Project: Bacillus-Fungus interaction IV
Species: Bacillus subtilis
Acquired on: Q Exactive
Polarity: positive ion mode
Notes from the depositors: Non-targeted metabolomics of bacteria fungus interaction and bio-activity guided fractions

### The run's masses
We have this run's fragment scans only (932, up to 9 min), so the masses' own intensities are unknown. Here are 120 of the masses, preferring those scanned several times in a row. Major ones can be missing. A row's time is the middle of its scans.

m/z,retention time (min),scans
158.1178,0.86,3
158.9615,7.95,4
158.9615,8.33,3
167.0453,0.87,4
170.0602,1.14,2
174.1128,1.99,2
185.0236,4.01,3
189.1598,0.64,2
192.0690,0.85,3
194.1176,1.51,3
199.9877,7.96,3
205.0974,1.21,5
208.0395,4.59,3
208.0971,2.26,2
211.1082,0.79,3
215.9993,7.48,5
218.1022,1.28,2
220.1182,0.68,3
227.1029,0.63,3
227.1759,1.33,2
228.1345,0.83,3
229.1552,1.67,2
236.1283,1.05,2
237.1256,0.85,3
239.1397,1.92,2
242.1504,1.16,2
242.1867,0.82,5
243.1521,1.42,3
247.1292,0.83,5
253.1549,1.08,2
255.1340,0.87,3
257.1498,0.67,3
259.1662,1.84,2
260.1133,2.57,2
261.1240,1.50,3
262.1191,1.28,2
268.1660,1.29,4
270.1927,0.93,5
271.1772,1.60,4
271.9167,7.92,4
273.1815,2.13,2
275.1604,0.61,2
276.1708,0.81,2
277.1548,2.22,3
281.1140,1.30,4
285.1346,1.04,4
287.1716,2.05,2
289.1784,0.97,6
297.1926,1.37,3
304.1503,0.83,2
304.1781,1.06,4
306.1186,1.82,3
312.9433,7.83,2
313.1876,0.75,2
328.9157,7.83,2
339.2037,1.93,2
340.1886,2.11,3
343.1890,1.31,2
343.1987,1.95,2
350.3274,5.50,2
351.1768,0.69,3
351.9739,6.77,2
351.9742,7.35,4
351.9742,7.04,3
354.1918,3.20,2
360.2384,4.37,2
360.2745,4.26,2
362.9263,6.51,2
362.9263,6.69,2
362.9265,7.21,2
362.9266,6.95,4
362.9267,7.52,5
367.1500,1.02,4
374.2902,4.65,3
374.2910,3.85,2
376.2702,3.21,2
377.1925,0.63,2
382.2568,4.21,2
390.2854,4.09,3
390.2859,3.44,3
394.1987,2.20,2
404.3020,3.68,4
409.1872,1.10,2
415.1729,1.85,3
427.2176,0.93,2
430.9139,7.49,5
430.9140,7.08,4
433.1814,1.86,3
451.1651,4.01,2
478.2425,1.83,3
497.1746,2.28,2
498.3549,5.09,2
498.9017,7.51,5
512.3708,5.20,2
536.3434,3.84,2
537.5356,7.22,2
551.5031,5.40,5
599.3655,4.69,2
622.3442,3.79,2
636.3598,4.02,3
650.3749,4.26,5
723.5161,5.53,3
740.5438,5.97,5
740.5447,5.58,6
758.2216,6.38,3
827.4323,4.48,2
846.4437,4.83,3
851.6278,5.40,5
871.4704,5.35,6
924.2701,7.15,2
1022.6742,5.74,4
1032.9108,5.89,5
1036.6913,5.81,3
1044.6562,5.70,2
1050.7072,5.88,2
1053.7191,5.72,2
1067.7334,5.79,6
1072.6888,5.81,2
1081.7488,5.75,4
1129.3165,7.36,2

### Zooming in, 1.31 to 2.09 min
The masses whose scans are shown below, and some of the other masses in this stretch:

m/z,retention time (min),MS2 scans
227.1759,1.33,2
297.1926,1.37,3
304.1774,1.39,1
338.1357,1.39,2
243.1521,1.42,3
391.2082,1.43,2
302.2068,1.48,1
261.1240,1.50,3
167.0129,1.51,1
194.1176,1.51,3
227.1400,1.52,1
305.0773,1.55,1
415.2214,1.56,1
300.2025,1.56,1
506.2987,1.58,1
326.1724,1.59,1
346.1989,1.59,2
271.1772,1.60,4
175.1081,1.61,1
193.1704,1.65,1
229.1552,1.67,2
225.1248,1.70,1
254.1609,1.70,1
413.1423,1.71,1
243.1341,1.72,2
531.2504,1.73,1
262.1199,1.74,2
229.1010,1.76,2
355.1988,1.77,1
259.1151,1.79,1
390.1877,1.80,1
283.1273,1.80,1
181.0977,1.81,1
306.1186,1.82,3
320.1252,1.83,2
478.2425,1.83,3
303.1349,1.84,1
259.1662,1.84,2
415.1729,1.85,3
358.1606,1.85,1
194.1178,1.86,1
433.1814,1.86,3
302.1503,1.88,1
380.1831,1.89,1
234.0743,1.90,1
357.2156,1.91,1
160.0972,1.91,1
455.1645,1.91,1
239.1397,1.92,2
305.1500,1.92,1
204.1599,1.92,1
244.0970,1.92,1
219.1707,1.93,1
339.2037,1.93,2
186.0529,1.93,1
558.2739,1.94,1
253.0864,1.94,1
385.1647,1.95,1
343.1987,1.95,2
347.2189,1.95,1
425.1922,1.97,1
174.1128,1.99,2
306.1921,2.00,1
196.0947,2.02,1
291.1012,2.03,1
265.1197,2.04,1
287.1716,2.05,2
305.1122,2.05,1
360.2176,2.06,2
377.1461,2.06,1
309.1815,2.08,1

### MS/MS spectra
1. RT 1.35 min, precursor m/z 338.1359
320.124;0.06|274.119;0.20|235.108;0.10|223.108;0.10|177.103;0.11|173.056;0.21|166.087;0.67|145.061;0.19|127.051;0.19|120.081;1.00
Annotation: Tentatively Asp-Gly-Phe, NC(CC(=O)O)C(=O)NCC(=O)NC(Cc1ccccc1)C(=O)O or a related isomer (C15H19N3O6, [M+H]+).
Fragment ions:
320.124 C15H18N3O5+
274.119 C14H16N3O3+
235.108 C12H15N2O3+
223.108 C11H15N2O3+
177.103 C10H13N2O+
173.056 C6H9N2O4+
166.087 C9H12NO2+
145.061 C5H9N2O3+
127.051 C5H7N2O2+
120.081 C8H10N+

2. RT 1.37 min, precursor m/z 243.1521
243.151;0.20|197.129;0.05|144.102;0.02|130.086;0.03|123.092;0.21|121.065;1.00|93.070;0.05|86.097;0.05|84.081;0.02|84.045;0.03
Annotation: Ion formula probably C15H19N2O+.
Fragment ions:
243.151 C15H19N2O+ (precursor)
123.092 C7H11N2+
121.065 C8H9O+
93.070 C7H9+
86.097 C5H12N+

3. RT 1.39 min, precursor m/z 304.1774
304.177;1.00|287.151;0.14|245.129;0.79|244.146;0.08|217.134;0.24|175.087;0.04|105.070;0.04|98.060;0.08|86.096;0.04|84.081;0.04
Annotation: [M+H]+ of C15H21N5O2; probably N=C(N)NCCCC1NC(=O)C(Cc2ccccc2)NC1=O or a near isomer. Class: Carboxylic acids and derivatives.
Fragment ions:
304.177 C15H22N5O2+ (precursor)
287.151 C15H19N4O2+
245.129 C14H17N2O2+
244.146 C14H18N3O+
217.134 C13H17N2O+
175.087 C10H11N2O+
105.070 C8H9+
98.060 C5H8NO+
86.096 C5H12N+
84.081 C5H10N+

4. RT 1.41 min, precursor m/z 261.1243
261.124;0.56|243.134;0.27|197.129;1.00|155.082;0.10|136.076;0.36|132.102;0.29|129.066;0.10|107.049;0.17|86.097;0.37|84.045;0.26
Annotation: Composition C14H17N2O3+; not identified further.

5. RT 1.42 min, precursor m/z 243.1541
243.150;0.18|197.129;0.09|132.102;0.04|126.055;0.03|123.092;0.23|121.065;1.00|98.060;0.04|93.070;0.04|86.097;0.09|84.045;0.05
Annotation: Fragments with one fitting formula: 123.092 C7H11N2+, 86.097 C5H12N+. Formula candidates: C12H23N2OS+ 0.28.

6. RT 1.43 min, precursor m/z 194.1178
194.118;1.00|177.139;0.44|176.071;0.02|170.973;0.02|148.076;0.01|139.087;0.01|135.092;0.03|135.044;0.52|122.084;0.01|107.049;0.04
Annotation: Composition C11H16NO2+; not identified further. A better scan would help confirm this.
Fragment ions:
194.118 C11H16NO2+ (precursor)
135.044 C8H7O2+
107.049 C7H7O+

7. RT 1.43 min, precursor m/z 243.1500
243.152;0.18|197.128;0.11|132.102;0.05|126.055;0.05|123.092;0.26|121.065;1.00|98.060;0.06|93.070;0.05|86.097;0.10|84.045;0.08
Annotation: C15H19N2O+; most likely C15H18N2O as [M+H]+. No structure assigned.
Fragment ions:
243.152 C15H19N2O+ (precursor)
123.092 C7H11N2+
121.065 C8H9O+
98.060 C5H8NO+
93.070 C7H9+
86.097 C5H12N+
84.045 C4H6NO+

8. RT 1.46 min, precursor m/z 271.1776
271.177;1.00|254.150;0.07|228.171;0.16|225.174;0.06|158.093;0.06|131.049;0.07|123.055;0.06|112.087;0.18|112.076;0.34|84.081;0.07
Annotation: Ion formula probably C12H23N4O3+.
Fragment ions:
271.177 C12H23N4O3+ (precursor)
254.150 C12H20N3O3+
228.171 C11H22N3O2+
158.093 C6H12N3O2+
131.049 C9H7O+
123.055 C6H7N2O+
112.087 C5H10N3+
112.076 C6H10NO+
84.081 C5H10N+

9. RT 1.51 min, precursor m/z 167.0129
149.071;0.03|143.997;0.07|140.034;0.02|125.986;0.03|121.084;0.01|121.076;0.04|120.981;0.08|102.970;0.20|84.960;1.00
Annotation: Likely inorganic or metal-containing ion.

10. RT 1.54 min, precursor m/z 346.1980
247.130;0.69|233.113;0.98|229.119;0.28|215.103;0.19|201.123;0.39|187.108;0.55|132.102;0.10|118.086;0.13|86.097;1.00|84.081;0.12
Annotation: Ion formula probably C15H28N3O6+.
Fragment ions:
247.130 C10H19N2O5+
233.113 C9H17N2O5+
229.119 C10H17N2O4+
215.103 C9H15N2O4+
201.123 C9H17N2O3+
187.108 C8H15N2O3+
132.102 C6H14NO2+
118.086 C5H12NO2+
86.097 C5H12N+
84.081 C5H10N+
Chance of each structure for C15H27N3O6 [M+H]+:
Leu-Asp-Val, CC(C)CC(N)C(=O)NC(CC(=O)O)C(=O)NC(C(=O)O)C(C)C: 0.04
Ile-Asp-Val, CCC(C)C(N)C(=O)NC(CC(=O)O)C(=O)NC(C(=O)O)C(C)C: 0.04
Val-Asp-Ile, CCC(C)C(NC(=O)C(CC(=O)O)NC(=O)C(N)C(C)C)C(=O)O: 0.04
Val-Asp-Leu, CC(C)CC(NC(=O)C(CC(=O)O)NC(=O)C(N)C(C)C)C(=O)O: 0.03
none of these: 0.85

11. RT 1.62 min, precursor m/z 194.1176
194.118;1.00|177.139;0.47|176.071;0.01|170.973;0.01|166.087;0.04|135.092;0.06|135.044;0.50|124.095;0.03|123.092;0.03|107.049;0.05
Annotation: Composition C11H16NO2+; not identified further. A better scan would help confirm this.

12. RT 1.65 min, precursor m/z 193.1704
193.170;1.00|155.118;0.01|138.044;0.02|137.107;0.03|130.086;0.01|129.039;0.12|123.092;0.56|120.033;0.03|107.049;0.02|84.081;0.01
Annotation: C12H21N2+; most likely C12H20N2 as [M+H]+. No structure assigned.
Fragment ions:
193.170 C12H21N2+ (precursor)
137.107 C8H13N2+
123.092 C7H11N2+

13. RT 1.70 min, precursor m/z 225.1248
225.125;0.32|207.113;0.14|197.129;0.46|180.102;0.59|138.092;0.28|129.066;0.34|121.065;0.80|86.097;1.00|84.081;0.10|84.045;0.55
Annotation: C11H17N2O3+; most likely C11H16N2O3 as [M+H]+. No structure assigned. Class: Carboxylic acids and derivatives.
Fragment ions:
225.125 C11H17N2O3+ (precursor)
207.113 C11H15N2O2+
197.129 C10H17N2O2+
180.102 C10H14NO2+
138.092 C8H12NO+
129.066 C5H9N2O2+
121.065 C8H9O+
86.097 C5H12N+
84.081 C5H10N+
84.045 C4H6NO+

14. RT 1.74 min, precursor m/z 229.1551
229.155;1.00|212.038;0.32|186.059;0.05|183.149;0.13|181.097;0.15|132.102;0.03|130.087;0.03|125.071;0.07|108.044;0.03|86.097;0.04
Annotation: C11H21N2O3+; most likely C11H20N2O3 as [M+H]+. No structure assigned. Class: Carboxylic acids and derivatives.
Fragment ions:
229.155 C11H21N2O3+ (precursor)
183.149 C10H19N2O+
181.097 C9H13N2O2+
132.102 C6H14NO2+
130.087 C6H12NO2+
125.071 C6H9N2O+
108.044 C6H6NO+
86.097 C5H12N+

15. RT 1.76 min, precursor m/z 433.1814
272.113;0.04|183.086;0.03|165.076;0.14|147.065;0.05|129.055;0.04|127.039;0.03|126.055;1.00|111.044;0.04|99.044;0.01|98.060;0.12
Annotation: Ion formula probably C18H29N2O10+.
Fragment ions:
272.113 C12H18NO6+
165.076 C6H13O5+
147.065 C6H11O4+
126.055 C6H8NO2+
98.060 C5H8NO+

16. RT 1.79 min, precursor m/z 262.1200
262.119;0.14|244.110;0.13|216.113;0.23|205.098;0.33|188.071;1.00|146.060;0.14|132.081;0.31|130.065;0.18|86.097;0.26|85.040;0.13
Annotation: Tentatively Glycyl-tryptophan, NCC(=O)NC(Cc1c[nH]c2ccccc12)C(=O)O or a related isomer (C13H15N3O3, [M+H]+). Class: Carboxylic acids and derivatives.
Fragment ions:
262.119 C13H16N3O3+ (precursor)
244.110 C13H14N3O2+
216.113 C12H14N3O+
205.098 C11H13N2O2+
188.071 C11H10NO2+
146.060 C9H8NO+
132.081 C9H10N+
130.065 C9H8N+
86.097 C5H12N+
85.040 C3H5N2O+

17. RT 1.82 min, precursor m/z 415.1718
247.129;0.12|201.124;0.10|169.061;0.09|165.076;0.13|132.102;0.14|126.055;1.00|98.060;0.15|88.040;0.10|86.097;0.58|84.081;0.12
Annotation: Ion formula probably C18H27N2O9+. Another ion of the same compound would help confirm this.
Fragment ions:
247.129 C10H19N2O5+
201.124 C9H17N2O3+
169.061 C7H9N2O3+
165.076 C6H13O5+
132.102 C6H14NO2+
126.055 C6H8NO2+
98.060 C5H8NO+
88.040 C3H6NO2+
86.097 C5H12N+
84.081 C5H10N+

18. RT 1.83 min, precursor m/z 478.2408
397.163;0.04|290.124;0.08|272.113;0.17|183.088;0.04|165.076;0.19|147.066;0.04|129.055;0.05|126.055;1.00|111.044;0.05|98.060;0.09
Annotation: Fragments with one fitting formula: 126.055 C6H8NO2+, 111.044 C6H7O2+, 98.060 C5H8NO+. Formula candidates: C23H37NNaO8+ 0.15.

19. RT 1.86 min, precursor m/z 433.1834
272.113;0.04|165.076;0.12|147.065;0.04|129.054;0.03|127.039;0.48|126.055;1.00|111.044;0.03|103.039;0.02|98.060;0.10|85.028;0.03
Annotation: Ion formula probably C18H29N2O10+.
Fragment ions:
165.076 C6H13O5+
147.065 C6H11O4+
127.039 C6H7O3+
126.055 C6H8NO2+
98.060 C5H8NO+

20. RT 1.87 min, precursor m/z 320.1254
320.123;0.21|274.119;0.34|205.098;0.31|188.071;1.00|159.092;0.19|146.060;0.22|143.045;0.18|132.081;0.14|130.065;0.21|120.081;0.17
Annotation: Tentatively aspartyltryptophan, NC(CC(=O)O)C(=O)NC(Cc1c[nH]c2ccccc12)C(=O)O or a related isomer (C15H17N3O5, [M+H]+). Class: Carboxylic acids and derivatives.
Fragment ions:
320.123 C15H18N3O5+ (precursor)
274.119 C14H16N3O3+
205.098 C11H13N2O2+
188.071 C11H10NO2+
159.092 C10H11N2+
146.060 C9H8NO+
143.045 C5H7N2O3+
132.081 C9H10N+
130.065 C9H8N+
120.081 C8H10N+

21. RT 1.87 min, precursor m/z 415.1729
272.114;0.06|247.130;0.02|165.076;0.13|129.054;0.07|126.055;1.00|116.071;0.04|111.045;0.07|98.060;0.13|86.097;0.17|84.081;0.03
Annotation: Ion formula probably C18H27N2O9+. Another ion of the same compound would help confirm this.
Fragment ions:
272.114 C12H18NO6+
165.076 C6H13O5+
129.054 C6H9O3+
126.055 C6H8NO2+
111.045 C6H7O2+
98.060 C5H8NO+
86.097 C5H12N+

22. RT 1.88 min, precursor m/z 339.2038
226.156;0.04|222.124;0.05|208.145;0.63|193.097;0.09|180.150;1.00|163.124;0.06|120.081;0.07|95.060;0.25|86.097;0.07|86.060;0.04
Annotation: C16H27N4O4+; most likely C16H26N4O4 as [M+H]+. No structure assigned. Class: Carboxylic acids and derivatives. A better scan would help confirm this.
Fragment ions:
222.124 C11H16N3O2+
208.145 C11H18N3O+
193.097 C10H13N2O2+
180.150 C10H18N3+
163.124 C10H15N2+
120.081 C8H10N+
95.060 C5H7N2+
86.097 C5H12N+

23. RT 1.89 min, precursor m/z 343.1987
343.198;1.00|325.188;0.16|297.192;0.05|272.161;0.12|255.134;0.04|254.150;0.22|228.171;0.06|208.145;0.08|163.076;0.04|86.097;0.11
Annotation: Precursor loses H2O to 325.188, CH2O2 to 297.192. Formula candidates: C15H27N4O5+ 0.78. If right, neutral C15H26N4O5, [M+H]+. If C15H27N4O5+: fragment formulas: 325.188 C15H25N4O4+, 297.192 C14H25N4O3+, 272.161 C12H22N3O4+, 255.134 C12H19N2O4+, 254.150 C12H20N3O3+, 228.171 C11H22N3O2+, 208.145 C11H18N3O+, 163.076 C10H11O2+, 86.097 C5H12N+.

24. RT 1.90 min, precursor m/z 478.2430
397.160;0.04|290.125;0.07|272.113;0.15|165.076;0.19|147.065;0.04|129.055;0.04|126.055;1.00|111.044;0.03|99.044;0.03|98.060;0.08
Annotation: Formula candidates: C25H36NO8+ 0.70. If C25H36NO8+: peaks explained: 290.125 C12H20NO7+, 272.113 C12H18NO6+, 165.076 C6H13O5+.

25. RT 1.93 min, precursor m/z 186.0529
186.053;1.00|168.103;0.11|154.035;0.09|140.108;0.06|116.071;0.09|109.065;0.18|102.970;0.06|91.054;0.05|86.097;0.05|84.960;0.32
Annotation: Fragments with one fitting formula: 109.065 C7H9O+, 91.054 C7H7+.

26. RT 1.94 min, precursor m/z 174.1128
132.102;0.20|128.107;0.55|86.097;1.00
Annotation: Tentatively N-acetyl-l-leucine, CC(=O)NC(CC(C)C)C(=O)O or a related isomer (C8H15NO3, [M+H]+). Class: Carboxylic acids and derivatives.
Fragment ions:
132.102 C6H14NO2+
128.107 C7H14NO+
86.097 C5H12N+

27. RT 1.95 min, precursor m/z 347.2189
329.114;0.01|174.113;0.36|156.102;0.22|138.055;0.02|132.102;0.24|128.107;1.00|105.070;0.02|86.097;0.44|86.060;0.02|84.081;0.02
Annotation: Appears at about the same time as scan 26, and the two masses fit one molecule, C8H15NO3, as [M+H]+ there and [2M+H]+ here. The ion is then C16H31N2O6+.
Fragment ions:
174.113 C8H16NO3+
156.102 C8H14NO2+
132.102 C6H14NO2+
128.107 C7H14NO+
86.097 C5H12N+

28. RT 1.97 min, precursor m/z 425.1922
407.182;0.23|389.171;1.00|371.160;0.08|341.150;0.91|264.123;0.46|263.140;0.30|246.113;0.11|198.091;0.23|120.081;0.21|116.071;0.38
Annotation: C20H29N2O8+; most likely C20H28N2O8 as [M+H]+. No structure assigned. Class: Carboxylic acids and derivatives.
Fragment ions:
407.182 C20H27N2O7+
389.171 C20H25N2O6+
371.160 C20H23N2O5+
341.150 C19H21N2O4+
264.123 C14H18NO4+
263.140 C14H19N2O3+
246.113 C14H16NO3+
198.091 C13H12NO+
120.081 C8H10N+
116.071 C5H10NO2+
Chance of each structure for C20H28N2O8 [M+H]+:
O=C(CNC(Cc1ccccc1)C(=O)N1CCCC1C(=O)O)C(O)C(O)C(O)CO (in silico): 0.13
O=C(O)C1CCCN1C(=O)C(Cc1ccccc1)NCC1(O)OC(CO)C(O)C1O (in silico): 0.04
none of these: 0.83

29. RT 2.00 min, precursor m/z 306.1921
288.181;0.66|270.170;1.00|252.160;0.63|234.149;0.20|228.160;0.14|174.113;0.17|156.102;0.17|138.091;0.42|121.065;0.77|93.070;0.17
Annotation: C14H28NO6+; most likely C14H27NO6 as [M+H]+. No structure assigned.
Fragment ions:
288.181 C14H26NO5+
270.170 C14H24NO4+
252.160 C14H22NO3+
234.149 C14H20NO2+
228.160 C12H22NO3+
174.113 C8H16NO3+
156.102 C8H14NO2+
138.091 C8H12NO+
121.065 C8H9O+
93.070 C7H9+

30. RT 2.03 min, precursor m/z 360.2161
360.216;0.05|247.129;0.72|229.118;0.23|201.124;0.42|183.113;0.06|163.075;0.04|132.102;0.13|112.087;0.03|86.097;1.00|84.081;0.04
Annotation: C16H30N3O6+; most likely C16H29N3O6 as [M+H]+. No structure assigned.
Fragment ions:
360.216 C16H30N3O6+ (precursor)
247.129 C10H19N2O5+
229.118 C10H17N2O4+
201.124 C9H17N2O3+
183.113 C9H15N2O2+
132.102 C6H14NO2+
86.097 C5H12N+
84.081 C5H10N+
Chance of each structure for C16H29N3O6 [M+H]+:
Leu-Asp-Leu, CC(C)CC(N)C(=O)NC(CC(=O)O)C(=O)NC(CC(C)C)C(=O)O: 0.05
Leu-Asp-Ile, CCC(C)C(NC(=O)C(CC(=O)O)NC(=O)C(N)CC(C)C)C(=O)O: 0.04
Ile-Asp-Leu, CCC(C)C(N)C(=O)NC(CC(=O)O)C(=O)NC(CC(C)C)C(=O)O: 0.03
none of these: 0.88

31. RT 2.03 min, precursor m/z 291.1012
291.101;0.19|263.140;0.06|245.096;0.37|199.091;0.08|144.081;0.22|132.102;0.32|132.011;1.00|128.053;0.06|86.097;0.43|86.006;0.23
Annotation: C11H19N2O5S+; most likely C11H18N2O5S as [M+H]+. No structure assigned. Class: Carboxylic acids and derivatives.
Fragment ions:
291.101 C11H19N2O5S+ (precursor)
245.096 C10H17N2O3S+
199.091 C9H15N2OS+
144.081 C10H10N+
132.102 C6H14NO2+
132.011 C4H6NO2S+
128.053 C6H10NS+
86.097 C5H12N+
86.006 C3H4NS+
Chance of each structure for C11H18N2O5S [M+H]+:
CC(C)CC(NC(=O)C1CSC(C(=O)O)N1)C(=O)O (in silico): 0.10
CCC(C)C(NC(=O)C1CSC(C(=O)O)N1)C(=O)O (in silico): 0.10
none of these: 0.80

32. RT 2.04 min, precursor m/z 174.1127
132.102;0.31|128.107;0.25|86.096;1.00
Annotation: Tentatively N-acetyl-l-leucine, CC(=O)NC(CC(C)C)C(=O)O or a related isomer (C8H15NO3, [M+H]+). Class: Carboxylic acids and derivatives.
Fragment ions:
132.102 C6H14NO2+
128.107 C7H14NO+
86.096 C5H12N+

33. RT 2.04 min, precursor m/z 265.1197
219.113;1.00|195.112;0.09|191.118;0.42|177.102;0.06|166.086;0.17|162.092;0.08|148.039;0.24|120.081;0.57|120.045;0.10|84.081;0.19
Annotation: C13H17N2O4+; most likely C13H16N2O4 as [M+H]+. No structure assigned. Class: Carboxylic acids and derivatives.
Fragment ions:
219.113 C12H15N2O2+
195.112 C10H15N2O2+
191.118 C11H15N2O+
177.102 C10H13N2O+
166.086 C9H12NO2+
162.092 C10H12NO+
148.039 C8H6NO2+
120.081 C8H10N+
120.045 C7H6NO+
84.081 C5H10N+

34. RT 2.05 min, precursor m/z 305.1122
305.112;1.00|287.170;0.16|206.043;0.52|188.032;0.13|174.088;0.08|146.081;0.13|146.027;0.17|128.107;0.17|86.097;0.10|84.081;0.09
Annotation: C13H18N2NaO5+; most likely C13H18N2O5 as [M+Na]+. No structure assigned. Class: Carboxylic acids and derivatives. A better scan would help confirm this.
Fragment ions:
305.112 C13H18N2NaO5+ (precursor)
206.043 C8H9NNaO4+
188.032 C8H7NNaO3+
146.081 C6H12NO3+
128.107 C7H14NO+
86.097 C5H12N+
84.081 C5H10N+
Chance of each structure for C13H18N2O5 [M+Na]+:
Cc1cc(O)cc(=O)n1CC(=O)NC(C(=O)O)C(C)C: 0.14
none of these: 0.86

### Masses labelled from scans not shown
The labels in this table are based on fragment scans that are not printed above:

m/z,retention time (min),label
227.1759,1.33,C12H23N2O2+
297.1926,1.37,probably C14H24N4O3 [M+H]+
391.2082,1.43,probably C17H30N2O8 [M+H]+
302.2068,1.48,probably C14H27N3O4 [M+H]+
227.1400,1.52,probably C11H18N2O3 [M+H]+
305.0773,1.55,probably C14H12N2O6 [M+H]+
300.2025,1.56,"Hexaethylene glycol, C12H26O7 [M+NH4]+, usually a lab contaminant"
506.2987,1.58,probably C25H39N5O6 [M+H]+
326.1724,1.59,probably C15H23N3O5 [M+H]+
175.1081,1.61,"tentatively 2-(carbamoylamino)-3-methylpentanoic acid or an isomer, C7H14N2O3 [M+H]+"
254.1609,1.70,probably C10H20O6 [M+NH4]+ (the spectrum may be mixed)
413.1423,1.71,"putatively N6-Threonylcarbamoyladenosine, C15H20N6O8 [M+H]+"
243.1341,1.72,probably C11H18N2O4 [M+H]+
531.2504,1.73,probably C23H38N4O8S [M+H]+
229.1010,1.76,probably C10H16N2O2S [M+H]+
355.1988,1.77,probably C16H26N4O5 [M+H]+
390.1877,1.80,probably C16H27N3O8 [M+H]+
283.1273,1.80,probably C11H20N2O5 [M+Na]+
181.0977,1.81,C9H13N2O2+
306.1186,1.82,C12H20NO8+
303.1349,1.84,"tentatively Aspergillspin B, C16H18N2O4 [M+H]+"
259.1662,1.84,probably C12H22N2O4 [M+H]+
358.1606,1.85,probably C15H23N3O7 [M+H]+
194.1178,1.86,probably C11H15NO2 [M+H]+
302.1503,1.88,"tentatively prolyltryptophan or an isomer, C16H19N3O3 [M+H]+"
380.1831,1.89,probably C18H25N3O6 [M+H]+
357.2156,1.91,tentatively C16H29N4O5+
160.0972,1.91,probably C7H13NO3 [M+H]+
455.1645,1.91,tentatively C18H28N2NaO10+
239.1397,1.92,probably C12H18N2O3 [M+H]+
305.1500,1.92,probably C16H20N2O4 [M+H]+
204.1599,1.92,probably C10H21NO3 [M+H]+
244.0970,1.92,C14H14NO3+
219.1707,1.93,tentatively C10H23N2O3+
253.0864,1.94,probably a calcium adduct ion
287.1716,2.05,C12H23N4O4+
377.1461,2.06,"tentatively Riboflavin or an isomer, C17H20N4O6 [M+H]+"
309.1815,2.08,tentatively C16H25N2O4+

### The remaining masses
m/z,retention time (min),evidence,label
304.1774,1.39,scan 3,"likely N=C(N)NCCCC1NC(=O)C(Cc2ccccc2)NC1=O or an isomer, C15H21N5O2 [M+H]+"
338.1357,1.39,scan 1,"tentatively Asp-Gly-Phe or an isomer, C15H19N3O6 [M+H]+"
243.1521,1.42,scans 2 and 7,probably C15H18N2O [M+H]+
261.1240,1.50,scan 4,probably C14H17N2O3+
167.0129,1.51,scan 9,probably an inorganic or metal-containing ion
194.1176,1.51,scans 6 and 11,probably C11H16NO2+
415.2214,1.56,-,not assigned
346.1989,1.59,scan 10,tentatively C15H28N3O6+
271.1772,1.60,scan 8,tentatively C12H23N4O3+
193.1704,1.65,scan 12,probably C12H20N2 [M+H]+
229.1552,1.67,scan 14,probably C11H20N2O3 [M+H]+
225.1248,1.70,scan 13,probably C11H16N2O3 [M+H]+
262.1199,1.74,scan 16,"tentatively Glycyl-tryptophan or an isomer, C13H15N3O3 [M+H]+"
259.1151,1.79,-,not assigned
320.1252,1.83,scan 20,"tentatively aspartyltryptophan or an isomer, C15H17N3O5 [M+H]+"
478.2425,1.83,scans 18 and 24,not assigned
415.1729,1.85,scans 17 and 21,tentatively C18H27N2O9+
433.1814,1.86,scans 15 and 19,tentatively C18H29N2O10+
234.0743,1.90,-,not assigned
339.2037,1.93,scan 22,probably C16H26N4O4 [M+H]+
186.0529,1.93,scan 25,not assigned
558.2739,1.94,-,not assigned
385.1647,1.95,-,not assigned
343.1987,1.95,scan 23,not assigned
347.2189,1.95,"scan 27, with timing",probably [2M+H]+ of the molecule that gives 174.1128 (tentatively N-acetyl-l-leucine or an isomer)
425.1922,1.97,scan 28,probably C20H28N2O8 [M+H]+
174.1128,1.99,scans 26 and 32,"tentatively N-acetyl-l-leucine or an isomer, C8H15NO3 [M+H]+"
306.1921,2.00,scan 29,probably C14H27NO6 [M+H]+
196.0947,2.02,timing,probably [M+Na]+ of the molecule that gives 174.1128 (tentatively N-acetyl-l-leucine or an isomer)
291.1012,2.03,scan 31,probably C11H18N2O5S [M+H]+
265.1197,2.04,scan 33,probably C13H16N2O4 [M+H]+
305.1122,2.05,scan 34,probably C13H18N2O5 [M+Na]+
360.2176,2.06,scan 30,probably C16H29N3O6 [M+H]+

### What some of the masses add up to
- At 1.99 min, 3 masses probably come from one molecule, tentatively N-acetyl-l-leucine or an isomer (C8H15NO3): 174.1128 [M+H]+, 196.0947 [M+Na]+ and 347.2189 [2M+H]+.